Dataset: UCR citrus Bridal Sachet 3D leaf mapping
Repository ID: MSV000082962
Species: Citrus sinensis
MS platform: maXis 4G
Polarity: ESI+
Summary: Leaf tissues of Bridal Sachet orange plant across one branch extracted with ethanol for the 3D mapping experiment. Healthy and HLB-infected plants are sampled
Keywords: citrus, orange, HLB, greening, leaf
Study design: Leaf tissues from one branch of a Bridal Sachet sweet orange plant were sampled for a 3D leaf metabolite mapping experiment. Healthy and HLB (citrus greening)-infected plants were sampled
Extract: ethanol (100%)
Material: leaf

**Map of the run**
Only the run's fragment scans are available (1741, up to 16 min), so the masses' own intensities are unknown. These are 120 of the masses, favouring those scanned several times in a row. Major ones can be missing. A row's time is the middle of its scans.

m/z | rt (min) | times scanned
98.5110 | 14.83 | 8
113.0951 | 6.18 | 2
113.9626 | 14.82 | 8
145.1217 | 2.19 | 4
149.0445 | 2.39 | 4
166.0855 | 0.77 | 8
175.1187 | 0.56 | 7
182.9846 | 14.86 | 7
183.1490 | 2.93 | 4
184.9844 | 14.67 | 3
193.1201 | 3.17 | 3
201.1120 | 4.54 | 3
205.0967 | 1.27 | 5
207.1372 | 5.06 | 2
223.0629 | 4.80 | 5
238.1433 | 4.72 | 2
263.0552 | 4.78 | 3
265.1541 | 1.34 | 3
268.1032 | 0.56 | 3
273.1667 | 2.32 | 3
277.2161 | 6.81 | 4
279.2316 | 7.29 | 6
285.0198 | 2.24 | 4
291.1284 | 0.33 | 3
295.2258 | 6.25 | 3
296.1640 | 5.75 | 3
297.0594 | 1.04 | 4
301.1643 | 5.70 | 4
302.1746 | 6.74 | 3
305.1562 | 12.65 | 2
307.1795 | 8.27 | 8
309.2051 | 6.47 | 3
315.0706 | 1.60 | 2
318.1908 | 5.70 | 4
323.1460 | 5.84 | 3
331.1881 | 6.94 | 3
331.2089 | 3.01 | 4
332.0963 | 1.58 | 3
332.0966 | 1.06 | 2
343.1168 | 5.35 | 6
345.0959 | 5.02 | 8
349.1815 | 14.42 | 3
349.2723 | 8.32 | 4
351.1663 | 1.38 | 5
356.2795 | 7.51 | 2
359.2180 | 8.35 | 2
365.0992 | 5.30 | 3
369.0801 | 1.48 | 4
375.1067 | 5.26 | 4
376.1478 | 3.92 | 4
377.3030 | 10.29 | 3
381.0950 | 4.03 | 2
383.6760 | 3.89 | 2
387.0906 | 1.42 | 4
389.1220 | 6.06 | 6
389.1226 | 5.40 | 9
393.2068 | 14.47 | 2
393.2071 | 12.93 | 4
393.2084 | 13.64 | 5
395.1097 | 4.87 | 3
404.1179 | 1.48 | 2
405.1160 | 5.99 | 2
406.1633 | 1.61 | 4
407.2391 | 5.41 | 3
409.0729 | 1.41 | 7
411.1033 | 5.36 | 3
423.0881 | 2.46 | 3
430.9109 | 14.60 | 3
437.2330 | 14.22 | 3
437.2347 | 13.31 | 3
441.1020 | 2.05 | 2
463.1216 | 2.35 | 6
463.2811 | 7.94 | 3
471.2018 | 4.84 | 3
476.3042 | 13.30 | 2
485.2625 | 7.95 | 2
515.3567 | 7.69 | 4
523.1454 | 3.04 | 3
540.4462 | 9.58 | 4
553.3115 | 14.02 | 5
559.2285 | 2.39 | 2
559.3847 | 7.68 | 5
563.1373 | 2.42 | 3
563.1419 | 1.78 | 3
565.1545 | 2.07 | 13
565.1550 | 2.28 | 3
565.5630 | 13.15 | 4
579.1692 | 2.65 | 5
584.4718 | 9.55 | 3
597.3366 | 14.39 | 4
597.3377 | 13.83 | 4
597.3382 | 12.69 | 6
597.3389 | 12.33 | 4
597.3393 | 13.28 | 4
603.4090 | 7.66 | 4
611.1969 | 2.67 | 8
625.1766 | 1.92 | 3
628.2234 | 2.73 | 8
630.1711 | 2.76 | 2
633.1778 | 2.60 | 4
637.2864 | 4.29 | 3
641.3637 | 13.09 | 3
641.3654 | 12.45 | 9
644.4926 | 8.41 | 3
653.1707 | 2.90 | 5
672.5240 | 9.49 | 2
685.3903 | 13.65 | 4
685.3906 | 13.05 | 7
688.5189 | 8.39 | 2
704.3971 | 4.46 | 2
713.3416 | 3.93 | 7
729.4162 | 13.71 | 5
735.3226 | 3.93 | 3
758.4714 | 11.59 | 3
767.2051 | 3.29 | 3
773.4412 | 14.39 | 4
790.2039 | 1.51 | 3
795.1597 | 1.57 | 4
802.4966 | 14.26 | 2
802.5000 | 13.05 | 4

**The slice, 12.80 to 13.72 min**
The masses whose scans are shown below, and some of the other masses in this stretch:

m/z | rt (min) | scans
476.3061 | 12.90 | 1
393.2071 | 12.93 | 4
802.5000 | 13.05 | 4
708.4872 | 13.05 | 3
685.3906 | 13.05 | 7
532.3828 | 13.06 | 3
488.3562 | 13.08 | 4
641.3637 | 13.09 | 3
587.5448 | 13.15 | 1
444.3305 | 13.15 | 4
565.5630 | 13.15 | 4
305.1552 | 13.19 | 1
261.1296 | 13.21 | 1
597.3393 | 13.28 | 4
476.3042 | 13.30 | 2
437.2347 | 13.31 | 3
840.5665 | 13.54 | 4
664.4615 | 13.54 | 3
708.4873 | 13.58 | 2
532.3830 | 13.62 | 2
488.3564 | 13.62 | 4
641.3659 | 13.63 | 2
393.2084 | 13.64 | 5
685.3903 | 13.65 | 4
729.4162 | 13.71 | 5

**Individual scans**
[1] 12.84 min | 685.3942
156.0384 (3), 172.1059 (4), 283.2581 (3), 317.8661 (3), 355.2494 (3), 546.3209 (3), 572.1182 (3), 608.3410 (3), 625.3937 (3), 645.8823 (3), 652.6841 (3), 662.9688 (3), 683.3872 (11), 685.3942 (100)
Ion formula C34H62KO11+; adduct and structure open. Another ion of the same compound would help confirm this.

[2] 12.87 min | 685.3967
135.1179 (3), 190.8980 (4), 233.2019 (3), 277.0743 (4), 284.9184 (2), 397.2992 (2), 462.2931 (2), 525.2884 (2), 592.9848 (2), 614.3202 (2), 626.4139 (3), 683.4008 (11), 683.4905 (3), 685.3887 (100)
Ion formula probably C34H62KO11+. Another ion of the same compound would help confirm this.

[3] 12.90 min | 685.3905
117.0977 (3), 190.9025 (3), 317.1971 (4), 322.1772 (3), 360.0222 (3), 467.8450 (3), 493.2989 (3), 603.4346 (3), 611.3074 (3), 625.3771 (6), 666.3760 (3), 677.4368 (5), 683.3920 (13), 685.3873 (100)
Ion formula C34H62KO11+; adduct and structure open. Another ion of the same compound would help confirm this.

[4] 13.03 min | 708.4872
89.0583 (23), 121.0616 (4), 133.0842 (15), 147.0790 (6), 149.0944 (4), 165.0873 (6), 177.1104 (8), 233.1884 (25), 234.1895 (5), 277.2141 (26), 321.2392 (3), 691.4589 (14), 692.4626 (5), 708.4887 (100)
Tentatively Octoxynol-11, CC(C)(C)CC(C)(C)c1ccc(OCCOCCOCCOCCOCCOCCOCCOCCOCCOCCOCCO)cc1 (C36H66O12, [M+NH4]+).
Peaks:
- 708.4887: C36H70NO12+ (precursor)
- 691.4589: C36H67O12+ (loss of NH3)
- 321.2392: C20H33O3+
- 277.2141: C18H29O2+
- 233.1884: C16H25O+
- 177.1104: C8H17O4+
- 149.0944: C10H13O+
- 147.0790: C10H11O+
- 133.0842: C6H13O3+
- 89.0583: C4H9O2+
Chance of each structure for C36H66O12 [M+NH4]+:
- 0.50 Octoxynol-11, CC(C)(C)CC(C)(C)c1ccc(OCCOCCOCCOCCOCCOCCOCCOCCOCCOCCOCCO)cc1
- 0.11 CCCCCCCCc1ccc(OCCOCCOCCOCCOCCOCCOCCOCCOCCOCCOCCO)cc1
- 0.39 none of these

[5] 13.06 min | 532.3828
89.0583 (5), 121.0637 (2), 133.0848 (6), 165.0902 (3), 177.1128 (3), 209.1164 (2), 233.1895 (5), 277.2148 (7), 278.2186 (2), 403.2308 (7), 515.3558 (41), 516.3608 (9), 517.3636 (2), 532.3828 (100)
[M+NH4]+ of C28H50O8, probably CC(C)(C)CC(C)(C)c1ccc(OCCOCCOCCOCCOCCOCCOCCO)cc1. Likely class: Benzene and substituted derivatives.
Peaks:
- 532.3828: C28H54NO8+ (precursor)
- 515.3558: C28H51O8+ (loss of NH3)
- 403.2308: C20H35O8+
- 277.2148: C18H29O2+
- 233.1895: C16H25O+
- 209.1164: C12H17O3+
- 165.0902: C10H13O2+
- 121.0637: C8H9O+
Chance of each structure for C28H50O8 [M+NH4]+:
- 0.76 CC(C)(C)CC(C)(C)c1ccc(OCCOCCOCCOCCOCCOCCOCCO)cc1
- 0.04 CCCCCC(C)(C)c1ccc(OCCOCCOCCOCCOCCOCCOCCO)cc1
- 0.20 none of these

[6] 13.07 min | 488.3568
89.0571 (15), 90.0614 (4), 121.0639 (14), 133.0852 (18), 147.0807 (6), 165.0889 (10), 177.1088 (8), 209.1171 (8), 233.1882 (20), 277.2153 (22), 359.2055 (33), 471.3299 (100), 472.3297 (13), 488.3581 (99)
[M+NH4]+ of C26H46O7, probably CC(C)(C)CC(C)(C)c1ccc(OCCOCCOCCOCCOCCOCCO)cc1. Likely class: Benzene and substituted derivatives.
Peaks:
- 488.3581: C26H50NO7+ (precursor)
- 472.3297: C25H46NO7+ (loss of CH4)
- 471.3299: C26H47O7+ (loss of NH3)
- 359.2055: C18H31O7+
- 233.1882: C16H25O+
- 209.1171: C12H17O3+
- 165.0889: C10H13O2+
- 147.0807: C10H11O+
- 121.0639: C8H9O+
Chance of each structure for C26H46O7 [M+NH4]+:
- 0.76 CC(C)(C)CC(C)(C)c1ccc(OCCOCCOCCOCCOCCOCCO)cc1
- 0.24 none of these

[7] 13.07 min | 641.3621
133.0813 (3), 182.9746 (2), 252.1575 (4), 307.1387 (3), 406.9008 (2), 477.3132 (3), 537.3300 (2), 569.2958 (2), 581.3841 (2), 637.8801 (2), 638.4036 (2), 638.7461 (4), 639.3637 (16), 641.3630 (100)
Ion formula probably C32H58KO10+. Another ion of the same compound would help confirm this.

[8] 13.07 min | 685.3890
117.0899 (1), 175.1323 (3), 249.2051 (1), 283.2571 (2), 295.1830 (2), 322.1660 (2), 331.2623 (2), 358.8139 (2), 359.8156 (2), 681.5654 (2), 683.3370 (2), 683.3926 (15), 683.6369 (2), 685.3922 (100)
Ion formula C34H62KO11+; adduct and structure open. Another ion of the same compound would help confirm this.

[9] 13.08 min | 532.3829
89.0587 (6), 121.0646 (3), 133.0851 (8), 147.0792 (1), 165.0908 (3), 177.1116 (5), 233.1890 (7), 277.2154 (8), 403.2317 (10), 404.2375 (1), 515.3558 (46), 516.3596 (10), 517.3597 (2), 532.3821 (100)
[M+NH4]+ of C28H50O8, probably CC(C)(C)CC(C)(C)c1ccc(OCCOCCOCCOCCOCCOCCOCCO)cc1.
Peaks:
- 532.3821: C28H54NO8+ (precursor)
- 515.3558: C28H51O8+ (loss of NH3)
- 403.2317: C20H35O8+
- 277.2154: C18H29O2+
- 233.1890: C16H25O+
- 165.0908: C10H13O2+
- 121.0646: C8H9O+
Chance of each structure for C28H50O8 [M+NH4]+:
- 0.76 CC(C)(C)CC(C)(C)c1ccc(OCCOCCOCCOCCOCCOCCOCCO)cc1
- 0.04 CCCCCC(C)(C)c1ccc(OCCOCCOCCOCCOCCOCCOCCO)cc1
- 0.20 none of these

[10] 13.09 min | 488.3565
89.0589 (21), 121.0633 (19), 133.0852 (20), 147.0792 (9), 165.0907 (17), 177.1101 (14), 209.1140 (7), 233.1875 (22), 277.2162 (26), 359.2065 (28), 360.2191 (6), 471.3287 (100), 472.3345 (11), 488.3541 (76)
[M+NH4]+ of C26H46O7, probably CC(C)(C)CC(C)(C)c1ccc(OCCOCCOCCOCCOCCOCCO)cc1. Likely class: Benzene and substituted derivatives.
Peaks:
- 488.3541: C26H50NO7+ (precursor)
- 471.3287: C26H47O7+ (loss of NH3)
- 359.2065: C18H31O7+
- 233.1875: C16H25O+
- 165.0907: C10H13O2+
- 147.0792: C10H11O+
- 121.0633: C8H9O+
Chance of each structure for C26H46O7 [M+NH4]+:
- 0.76 CC(C)(C)CC(C)(C)c1ccc(OCCOCCOCCOCCOCCOCCO)cc1
- 0.24 none of these

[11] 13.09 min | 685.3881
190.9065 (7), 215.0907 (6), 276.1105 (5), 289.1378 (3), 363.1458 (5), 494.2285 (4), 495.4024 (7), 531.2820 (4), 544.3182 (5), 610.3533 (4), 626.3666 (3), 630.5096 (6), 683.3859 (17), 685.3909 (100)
Ion formula C34H62KO11+; adduct and structure open. Another ion of the same compound would help confirm this.

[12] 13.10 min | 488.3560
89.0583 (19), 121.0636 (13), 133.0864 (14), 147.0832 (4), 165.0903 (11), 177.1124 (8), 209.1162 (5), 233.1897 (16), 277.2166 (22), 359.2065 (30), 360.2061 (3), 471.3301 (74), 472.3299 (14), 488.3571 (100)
[M+NH4]+ of C26H46O7, probably CC(C)(C)CC(C)(C)c1ccc(OCCOCCOCCOCCOCCOCCO)cc1. Likely class: Benzene and substituted derivatives.
Peaks:
- 488.3571: C26H50NO7+ (precursor)
- 471.3301: C26H47O7+ (loss of NH3)
- 359.2065: C18H31O7+
- 233.1897: C16H25O+
- 209.1162: C12H17O3+
- 165.0903: C10H13O2+
- 121.0636: C8H9O+
Chance of each structure for C26H46O7 [M+NH4]+:
- 0.76 CC(C)(C)CC(C)(C)c1ccc(OCCOCCOCCOCCOCCOCCO)cc1
- 0.24 none of these

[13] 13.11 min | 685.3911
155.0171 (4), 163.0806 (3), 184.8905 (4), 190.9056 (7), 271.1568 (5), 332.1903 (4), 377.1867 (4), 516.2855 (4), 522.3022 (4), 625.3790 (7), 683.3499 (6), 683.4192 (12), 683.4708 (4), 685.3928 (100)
Ion formula C34H62KO11+; adduct and structure open. Another ion of the same compound would help confirm this.

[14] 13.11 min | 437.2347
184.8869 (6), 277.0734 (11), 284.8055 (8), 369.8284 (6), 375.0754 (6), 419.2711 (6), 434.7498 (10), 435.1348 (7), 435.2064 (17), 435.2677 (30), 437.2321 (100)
Ion formula C18H38NaO10+; adduct and structure open. Another ion of the same compound would help confirm this.

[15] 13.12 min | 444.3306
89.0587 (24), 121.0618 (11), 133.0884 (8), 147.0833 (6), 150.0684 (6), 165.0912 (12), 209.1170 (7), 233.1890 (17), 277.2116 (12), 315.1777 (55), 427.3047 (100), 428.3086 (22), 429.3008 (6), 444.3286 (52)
[M+NH4]+ of C24H42O6, probably CC(C)(C)CC(C)(C)c1ccc(OCCOCCOCCOCCOCCO)cc1. Likely class: Benzene and substituted derivatives.
Peaks:
- 444.3286: C24H46NO6+ (precursor)
- 427.3047: C24H43O6+ (loss of NH3)
- 315.1777: C16H27O6+
- 233.1890: C16H25O+
- 209.1170: C12H17O3+
- 165.0912: C10H13O2+
Chance of each structure for C24H42O6 [M+NH4]+:
- 0.73 CC(C)(C)CC(C)(C)c1ccc(OCCOCCOCCOCCOCCO)cc1
- 0.05 CCCCCC(C)(C)c1ccc(OCCOCCOCCOCCOCCO)cc1
- 0.22 none of these

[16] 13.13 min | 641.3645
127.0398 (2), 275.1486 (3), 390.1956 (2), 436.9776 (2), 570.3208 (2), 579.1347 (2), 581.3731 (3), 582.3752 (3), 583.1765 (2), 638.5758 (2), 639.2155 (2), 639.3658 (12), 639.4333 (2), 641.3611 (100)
Ion formula C32H58KO10+; adduct and structure open. Another ion of the same compound would help confirm this.

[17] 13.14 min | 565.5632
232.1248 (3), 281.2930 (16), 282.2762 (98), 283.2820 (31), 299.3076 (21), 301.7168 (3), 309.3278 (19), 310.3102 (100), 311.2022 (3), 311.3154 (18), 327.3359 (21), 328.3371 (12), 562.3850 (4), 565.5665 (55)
[M+H]+ of C36H72N2O2; probably N-[2-(hexadecanoylamino)ethyl]octadecanamide, CCCCCCCCCCCCCCCCCC(=O)NCCNC(=O)CCCCCCCCCCCCCCC or a near isomer.
Peaks:
- 565.5665: C36H73N2O2+ (precursor)
- 327.3359: C20H43N2O+
- 310.3102: C20H40NO+
- 309.3278: C20H41N2+
- 282.2762: C18H36NO+
- 281.2930: C18H37N2+

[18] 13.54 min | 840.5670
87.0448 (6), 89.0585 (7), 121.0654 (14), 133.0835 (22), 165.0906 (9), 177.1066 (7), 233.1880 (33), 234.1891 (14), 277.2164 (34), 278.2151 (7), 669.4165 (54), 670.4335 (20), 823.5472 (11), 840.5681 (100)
Ion formula probably C42H82NO15+. A better scan would help confirm this.
Peaks:
- 840.5681: C42H82NO15+ (precursor)
- 670.4335: C32H64NO13+
- 277.2164: C18H29O2+
- 233.1880: C16H25O+
- 165.0906: C10H13O2+
- 121.0654: C8H9O+
- 89.0585: C4H9O2+
- 87.0448: C4H7O2+

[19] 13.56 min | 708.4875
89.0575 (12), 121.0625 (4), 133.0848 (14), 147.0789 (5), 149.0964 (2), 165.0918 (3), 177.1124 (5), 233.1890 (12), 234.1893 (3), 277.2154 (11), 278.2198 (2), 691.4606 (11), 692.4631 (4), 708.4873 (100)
Tentatively Octoxynol-11, CC(C)(C)CC(C)(C)c1ccc(OCCOCCOCCOCCOCCOCCOCCOCCOCCOCCOCCO)cc1 (C36H66O12, [M+NH4]+).
Peaks:
- 708.4873: C36H70NO12+ (precursor)
- 691.4606: C36H67O12+ (loss of NH3)
- 277.2154: C18H29O2+
- 233.1890: C16H25O+
- 177.1124: C8H17O4+
- 165.0918: C10H13O2+
- 149.0964: C10H13O+
- 147.0789: C10H11O+
- 133.0848: C6H13O3+
Chance of each structure for C36H66O12 [M+NH4]+:
- 0.50 Octoxynol-11, CC(C)(C)CC(C)(C)c1ccc(OCCOCCOCCOCCOCCOCCOCCOCCOCCOCCOCCO)cc1
- 0.11 CCCCCCCCc1ccc(OCCOCCOCCOCCOCCOCCOCCOCCOCCOCCOCCO)cc1
- 0.39 none of these

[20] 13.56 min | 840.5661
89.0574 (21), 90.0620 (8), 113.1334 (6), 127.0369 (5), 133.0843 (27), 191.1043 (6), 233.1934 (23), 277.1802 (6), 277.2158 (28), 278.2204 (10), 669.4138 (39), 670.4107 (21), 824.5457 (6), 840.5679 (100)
Likely formula C42H78O15 ([M+NH4]+, ion C42H82NO15+). A better scan would help confirm this.
Peaks:
- 840.5679: C42H82NO15+ (precursor)
- 277.2158: C18H29O2+
- 277.1802: C17H25O3+
- 191.1043: C12H15O2+
- 133.0843: C6H13O3+
- 113.1334: C8H17+
Chance of each structure for C42H78O15 [M+NH4]+:
- 0.25 Triton X-100.14, CC(C)(C)CC(C)(C)c1ccc(OCCOCCOCCOCCOCCOCCOCCOCCOCCOCCOCCOCCOCCOCCO)cc1
- 0.14 CCCCCCCCc1ccc(OCCOCCOCCOCCOCCOCCOCCOCCOCCOCCOCCOCCOCCOCCO)cc1
- 0.61 none of these

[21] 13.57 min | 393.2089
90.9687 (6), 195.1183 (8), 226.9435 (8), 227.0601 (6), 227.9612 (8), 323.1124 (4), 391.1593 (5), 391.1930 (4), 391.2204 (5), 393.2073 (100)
Ion formula probably C16H34NaO9+. Another ion of the same compound would help confirm this.

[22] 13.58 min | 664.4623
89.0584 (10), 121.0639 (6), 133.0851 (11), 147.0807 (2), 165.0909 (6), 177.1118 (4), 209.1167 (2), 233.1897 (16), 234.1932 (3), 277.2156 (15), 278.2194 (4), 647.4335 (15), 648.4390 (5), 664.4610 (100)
Tentatively Oxtoxynol-10, CC(C)(C)CC(C)(C)c1ccc(OCCOCCOCCOCCOCCOCCOCCOCCOCCOCCO)cc1 (C34H62O11, [M+NH4]+). Likely class: Benzene and substituted derivatives.
Peaks:
- 664.4610: C34H66NO11+ (precursor)
- 647.4335: C34H63O11+ (loss of NH3)
- 277.2156: C18H29O2+
- 233.1897: C16H25O+
- 209.1167: C12H17O3+
- 177.1118: C8H17O4+
- 165.0909: C10H13O2+
- 147.0807: C10H11O+
- 133.0851: C6H13O3+
- 121.0639: C8H9O+
- 89.0584: C4H9O2+
Chance of each structure for C34H62O11 [M+NH4]+:
- 0.59 Oxtoxynol-10, CC(C)(C)CC(C)(C)c1ccc(OCCOCCOCCOCCOCCOCCOCCOCCOCCOCCO)cc1
- 0.10 CCCCCCCCc1ccc(OCCOCCOCCOCCOCCOCCOCCOCCOCCOCCO)cc1
- 0.04 CCCCCC(C)(C)c1ccc(OCCOCCOCCOCCOCCOCCOCCOCCOCCOCCO)cc1
- 0.27 none of these

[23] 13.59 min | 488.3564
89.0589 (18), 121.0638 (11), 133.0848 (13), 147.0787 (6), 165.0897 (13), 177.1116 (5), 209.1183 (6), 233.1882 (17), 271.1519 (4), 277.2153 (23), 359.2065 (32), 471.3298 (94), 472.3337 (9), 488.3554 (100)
[M+NH4]+ of C26H46O7, probably CC(C)(C)CC(C)(C)c1ccc(OCCOCCOCCOCCOCCOCCO)cc1.
Peaks:
- 488.3554: C26H50NO7+ (precursor)
- 471.3298: C26H47O7+ (loss of NH3)
- 359.2065: C18H31O7+
- 271.1519: C14H23O5+
- 233.1882: C16H25O+
- 165.0897: C10H13O2+
- 147.0787: C10H11O+
- 121.0638: C8H9O+
Chance of each structure for C26H46O7 [M+NH4]+:
- 0.77 CC(C)(C)CC(C)(C)c1ccc(OCCOCCOCCOCCOCCOCCO)cc1
- 0.23 none of these

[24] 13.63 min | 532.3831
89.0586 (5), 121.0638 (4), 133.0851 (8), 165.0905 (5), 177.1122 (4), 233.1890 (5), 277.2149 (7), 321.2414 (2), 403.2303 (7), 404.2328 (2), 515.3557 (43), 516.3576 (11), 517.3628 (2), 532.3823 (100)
[M+NH4]+ of C28H50O8, probably CC(C)(C)CC(C)(C)c1ccc(OCCOCCOCCOCCOCCOCCOCCO)cc1. Likely class: Benzene and substituted derivatives.
Peaks:
- 532.3823: C28H54NO8+ (precursor)
- 515.3557: C28H51O8+ (loss of NH3)
- 403.2303: C20H35O8+
- 277.2149: C18H29O2+
- 233.1890: C16H25O+
- 165.0905: C10H13O2+
- 121.0638: C8H9O+
Chance of each structure for C28H50O8 [M+NH4]+:
- 0.76 CC(C)(C)CC(C)(C)c1ccc(OCCOCCOCCOCCOCCOCCOCCO)cc1
- 0.04 CCCCCC(C)(C)c1ccc(OCCOCCOCCOCCOCCOCCOCCO)cc1
- 0.20 none of these

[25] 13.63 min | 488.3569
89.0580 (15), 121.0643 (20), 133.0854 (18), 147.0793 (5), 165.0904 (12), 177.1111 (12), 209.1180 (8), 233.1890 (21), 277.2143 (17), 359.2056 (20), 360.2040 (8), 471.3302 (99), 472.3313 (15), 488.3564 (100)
[M+NH4]+ of C26H46O7, probably CC(C)(C)CC(C)(C)c1ccc(OCCOCCOCCOCCOCCOCCO)cc1. Likely class: Benzene and substituted derivatives.
Peaks:
- 488.3564: C26H50NO7+ (precursor)
- 471.3302: C26H47O7+ (loss of NH3)
- 359.2056: C18H31O7+
- 233.1890: C16H25O+
- 209.1180: C12H17O3+
- 165.0904: C10H13O2+
- 147.0793: C10H11O+
- 121.0643: C8H9O+
Chance of each structure for C26H46O7 [M+NH4]+:
- 0.76 CC(C)(C)CC(C)(C)c1ccc(OCCOCCOCCOCCOCCOCCO)cc1
- 0.24 none of these

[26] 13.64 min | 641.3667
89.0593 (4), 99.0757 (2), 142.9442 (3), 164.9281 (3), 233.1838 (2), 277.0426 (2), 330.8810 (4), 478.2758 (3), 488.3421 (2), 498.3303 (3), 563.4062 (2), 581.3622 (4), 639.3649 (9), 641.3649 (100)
Ion formula C32H58KO10+; adduct and structure open. Another ion of the same compound would help confirm this.

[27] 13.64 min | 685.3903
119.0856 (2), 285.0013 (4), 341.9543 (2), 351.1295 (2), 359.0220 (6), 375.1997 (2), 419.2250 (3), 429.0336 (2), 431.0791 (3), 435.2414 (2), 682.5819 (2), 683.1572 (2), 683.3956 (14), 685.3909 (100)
Ion formula C34H62KO11+; adduct and structure open. Another ion of the same compound would help confirm this.

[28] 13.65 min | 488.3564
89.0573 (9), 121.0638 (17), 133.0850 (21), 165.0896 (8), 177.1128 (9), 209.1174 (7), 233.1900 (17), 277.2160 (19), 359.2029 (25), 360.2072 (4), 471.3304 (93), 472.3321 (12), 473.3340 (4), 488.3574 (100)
[M+NH4]+ of C26H46O7, probably CC(C)(C)CC(C)(C)c1ccc(OCCOCCOCCOCCOCCOCCO)cc1. Likely class: Benzene and substituted derivatives.
Peaks:
- 488.3574: C26H50NO7+ (precursor)
- 471.3304: C26H47O7+ (loss of NH3)
- 359.2029: C18H31O7+
- 233.1900: C16H25O+
- 209.1174: C12H17O3+
- 165.0896: C10H13O2+
- 121.0638: C8H9O+
Chance of each structure for C26H46O7 [M+NH4]+:
- 0.76 CC(C)(C)CC(C)(C)c1ccc(OCCOCCOCCOCCOCCOCCO)cc1
- 0.24 none of these

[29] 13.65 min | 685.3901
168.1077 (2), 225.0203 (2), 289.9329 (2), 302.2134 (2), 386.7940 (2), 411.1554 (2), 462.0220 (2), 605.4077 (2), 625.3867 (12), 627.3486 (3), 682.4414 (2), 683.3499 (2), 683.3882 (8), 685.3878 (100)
Ion formula C34H62KO11+; adduct and structure open. Another ion of the same compound would help confirm this.

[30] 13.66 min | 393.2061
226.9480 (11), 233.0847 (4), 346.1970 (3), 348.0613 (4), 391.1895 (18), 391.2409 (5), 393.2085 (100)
Ion formula C16H34NaO9+; adduct and structure open. Another ion of the same compound would help confirm this.

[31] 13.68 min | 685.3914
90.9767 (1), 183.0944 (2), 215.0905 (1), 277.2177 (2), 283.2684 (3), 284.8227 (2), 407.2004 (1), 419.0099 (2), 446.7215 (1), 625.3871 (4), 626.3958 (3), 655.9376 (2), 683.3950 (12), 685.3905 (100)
Ion formula C34H62KO11+; adduct and structure open. Another ion of the same compound would help confirm this.

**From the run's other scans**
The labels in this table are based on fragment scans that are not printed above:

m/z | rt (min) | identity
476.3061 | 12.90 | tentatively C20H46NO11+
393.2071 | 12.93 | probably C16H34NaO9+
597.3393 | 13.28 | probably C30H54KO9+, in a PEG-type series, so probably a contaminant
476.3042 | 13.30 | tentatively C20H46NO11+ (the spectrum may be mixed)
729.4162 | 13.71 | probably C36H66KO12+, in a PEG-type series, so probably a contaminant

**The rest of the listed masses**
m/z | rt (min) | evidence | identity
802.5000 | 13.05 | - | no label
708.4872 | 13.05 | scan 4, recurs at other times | tentatively Octoxynol-11, C36H66O12 [M+NH4]+, usually a lab contaminant (perhaps background, or a peak's tail)
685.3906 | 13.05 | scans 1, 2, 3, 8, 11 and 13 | probably C34H62KO11+, in a PEG-type series, so probably a contaminant
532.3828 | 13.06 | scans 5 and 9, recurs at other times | likely CC(C)(C)CC(C)(C)c1ccc(OCCOCCOCCOCCOCCOCCOCCO)cc1, C28H50O8 [M+NH4]+, usually a lab contaminant (perhaps background, or a peak's tail)
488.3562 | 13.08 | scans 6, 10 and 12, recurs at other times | likely CC(C)(C)CC(C)(C)c1ccc(OCCOCCOCCOCCOCCOCCO)cc1, C26H46O7 [M+NH4]+, usually a lab contaminant (perhaps background, or a peak's tail)
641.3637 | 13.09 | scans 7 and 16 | tentatively C32H58KO10+, in a PEG-type series, so probably a contaminant
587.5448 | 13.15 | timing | probably [M+Na]+ of the molecule that gives 565.5630 (likely N-[2-(hexadecanoylamino)ethyl]octadecanamide or an isomer), usually a lab contaminant
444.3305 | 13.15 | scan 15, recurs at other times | likely CC(C)(C)CC(C)(C)c1ccc(OCCOCCOCCOCCOCCO)cc1, C24H42O6 [M+NH4]+, usually a lab contaminant (perhaps background, or a peak's tail)
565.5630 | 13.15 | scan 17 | likely N-[2-(hexadecanoylamino)ethyl]octadecanamide or an isomer, C36H72N2O2 [M+H]+, usually a lab contaminant
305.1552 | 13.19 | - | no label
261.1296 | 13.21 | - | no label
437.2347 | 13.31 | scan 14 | probably C18H38NaO10+
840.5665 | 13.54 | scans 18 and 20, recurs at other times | probably C42H78O15 [M+NH4]+ (perhaps background, or a peak's tail)
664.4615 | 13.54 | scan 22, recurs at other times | tentatively Oxtoxynol-10, C34H62O11 [M+NH4]+, usually a lab contaminant (perhaps background, or a peak's tail)
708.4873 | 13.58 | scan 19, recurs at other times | tentatively Octoxynol-11, C36H66O12 [M+NH4]+, usually a lab contaminant (perhaps background, or a peak's tail)
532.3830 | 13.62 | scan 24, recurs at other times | likely CC(C)(C)CC(C)(C)c1ccc(OCCOCCOCCOCCOCCOCCOCCO)cc1, C28H50O8 [M+NH4]+, usually a lab contaminant (perhaps background, or a peak's tail)
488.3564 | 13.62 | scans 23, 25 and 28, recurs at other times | likely CC(C)(C)CC(C)(C)c1ccc(OCCOCCOCCOCCOCCOCCO)cc1, C26H46O7 [M+NH4]+, usually a lab contaminant (perhaps background, or a peak's tail)
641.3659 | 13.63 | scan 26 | probably C32H58KO10+, in a PEG-type series, so probably a contaminant
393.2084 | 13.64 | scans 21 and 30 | tentatively C16H34NaO9+
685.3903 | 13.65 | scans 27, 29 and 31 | probably C34H62KO11+, in a PEG-type series, so probably a contaminant

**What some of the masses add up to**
- At 13.15 min, 2 masses probably come from one molecule, likely N-[2-(hexadecanoylamino)ethyl]octadecanamide or an isomer (C36H72N2O2), usually a lab contaminant: 565.5630 [M+H]+ and 587.5448 [M+Na]+.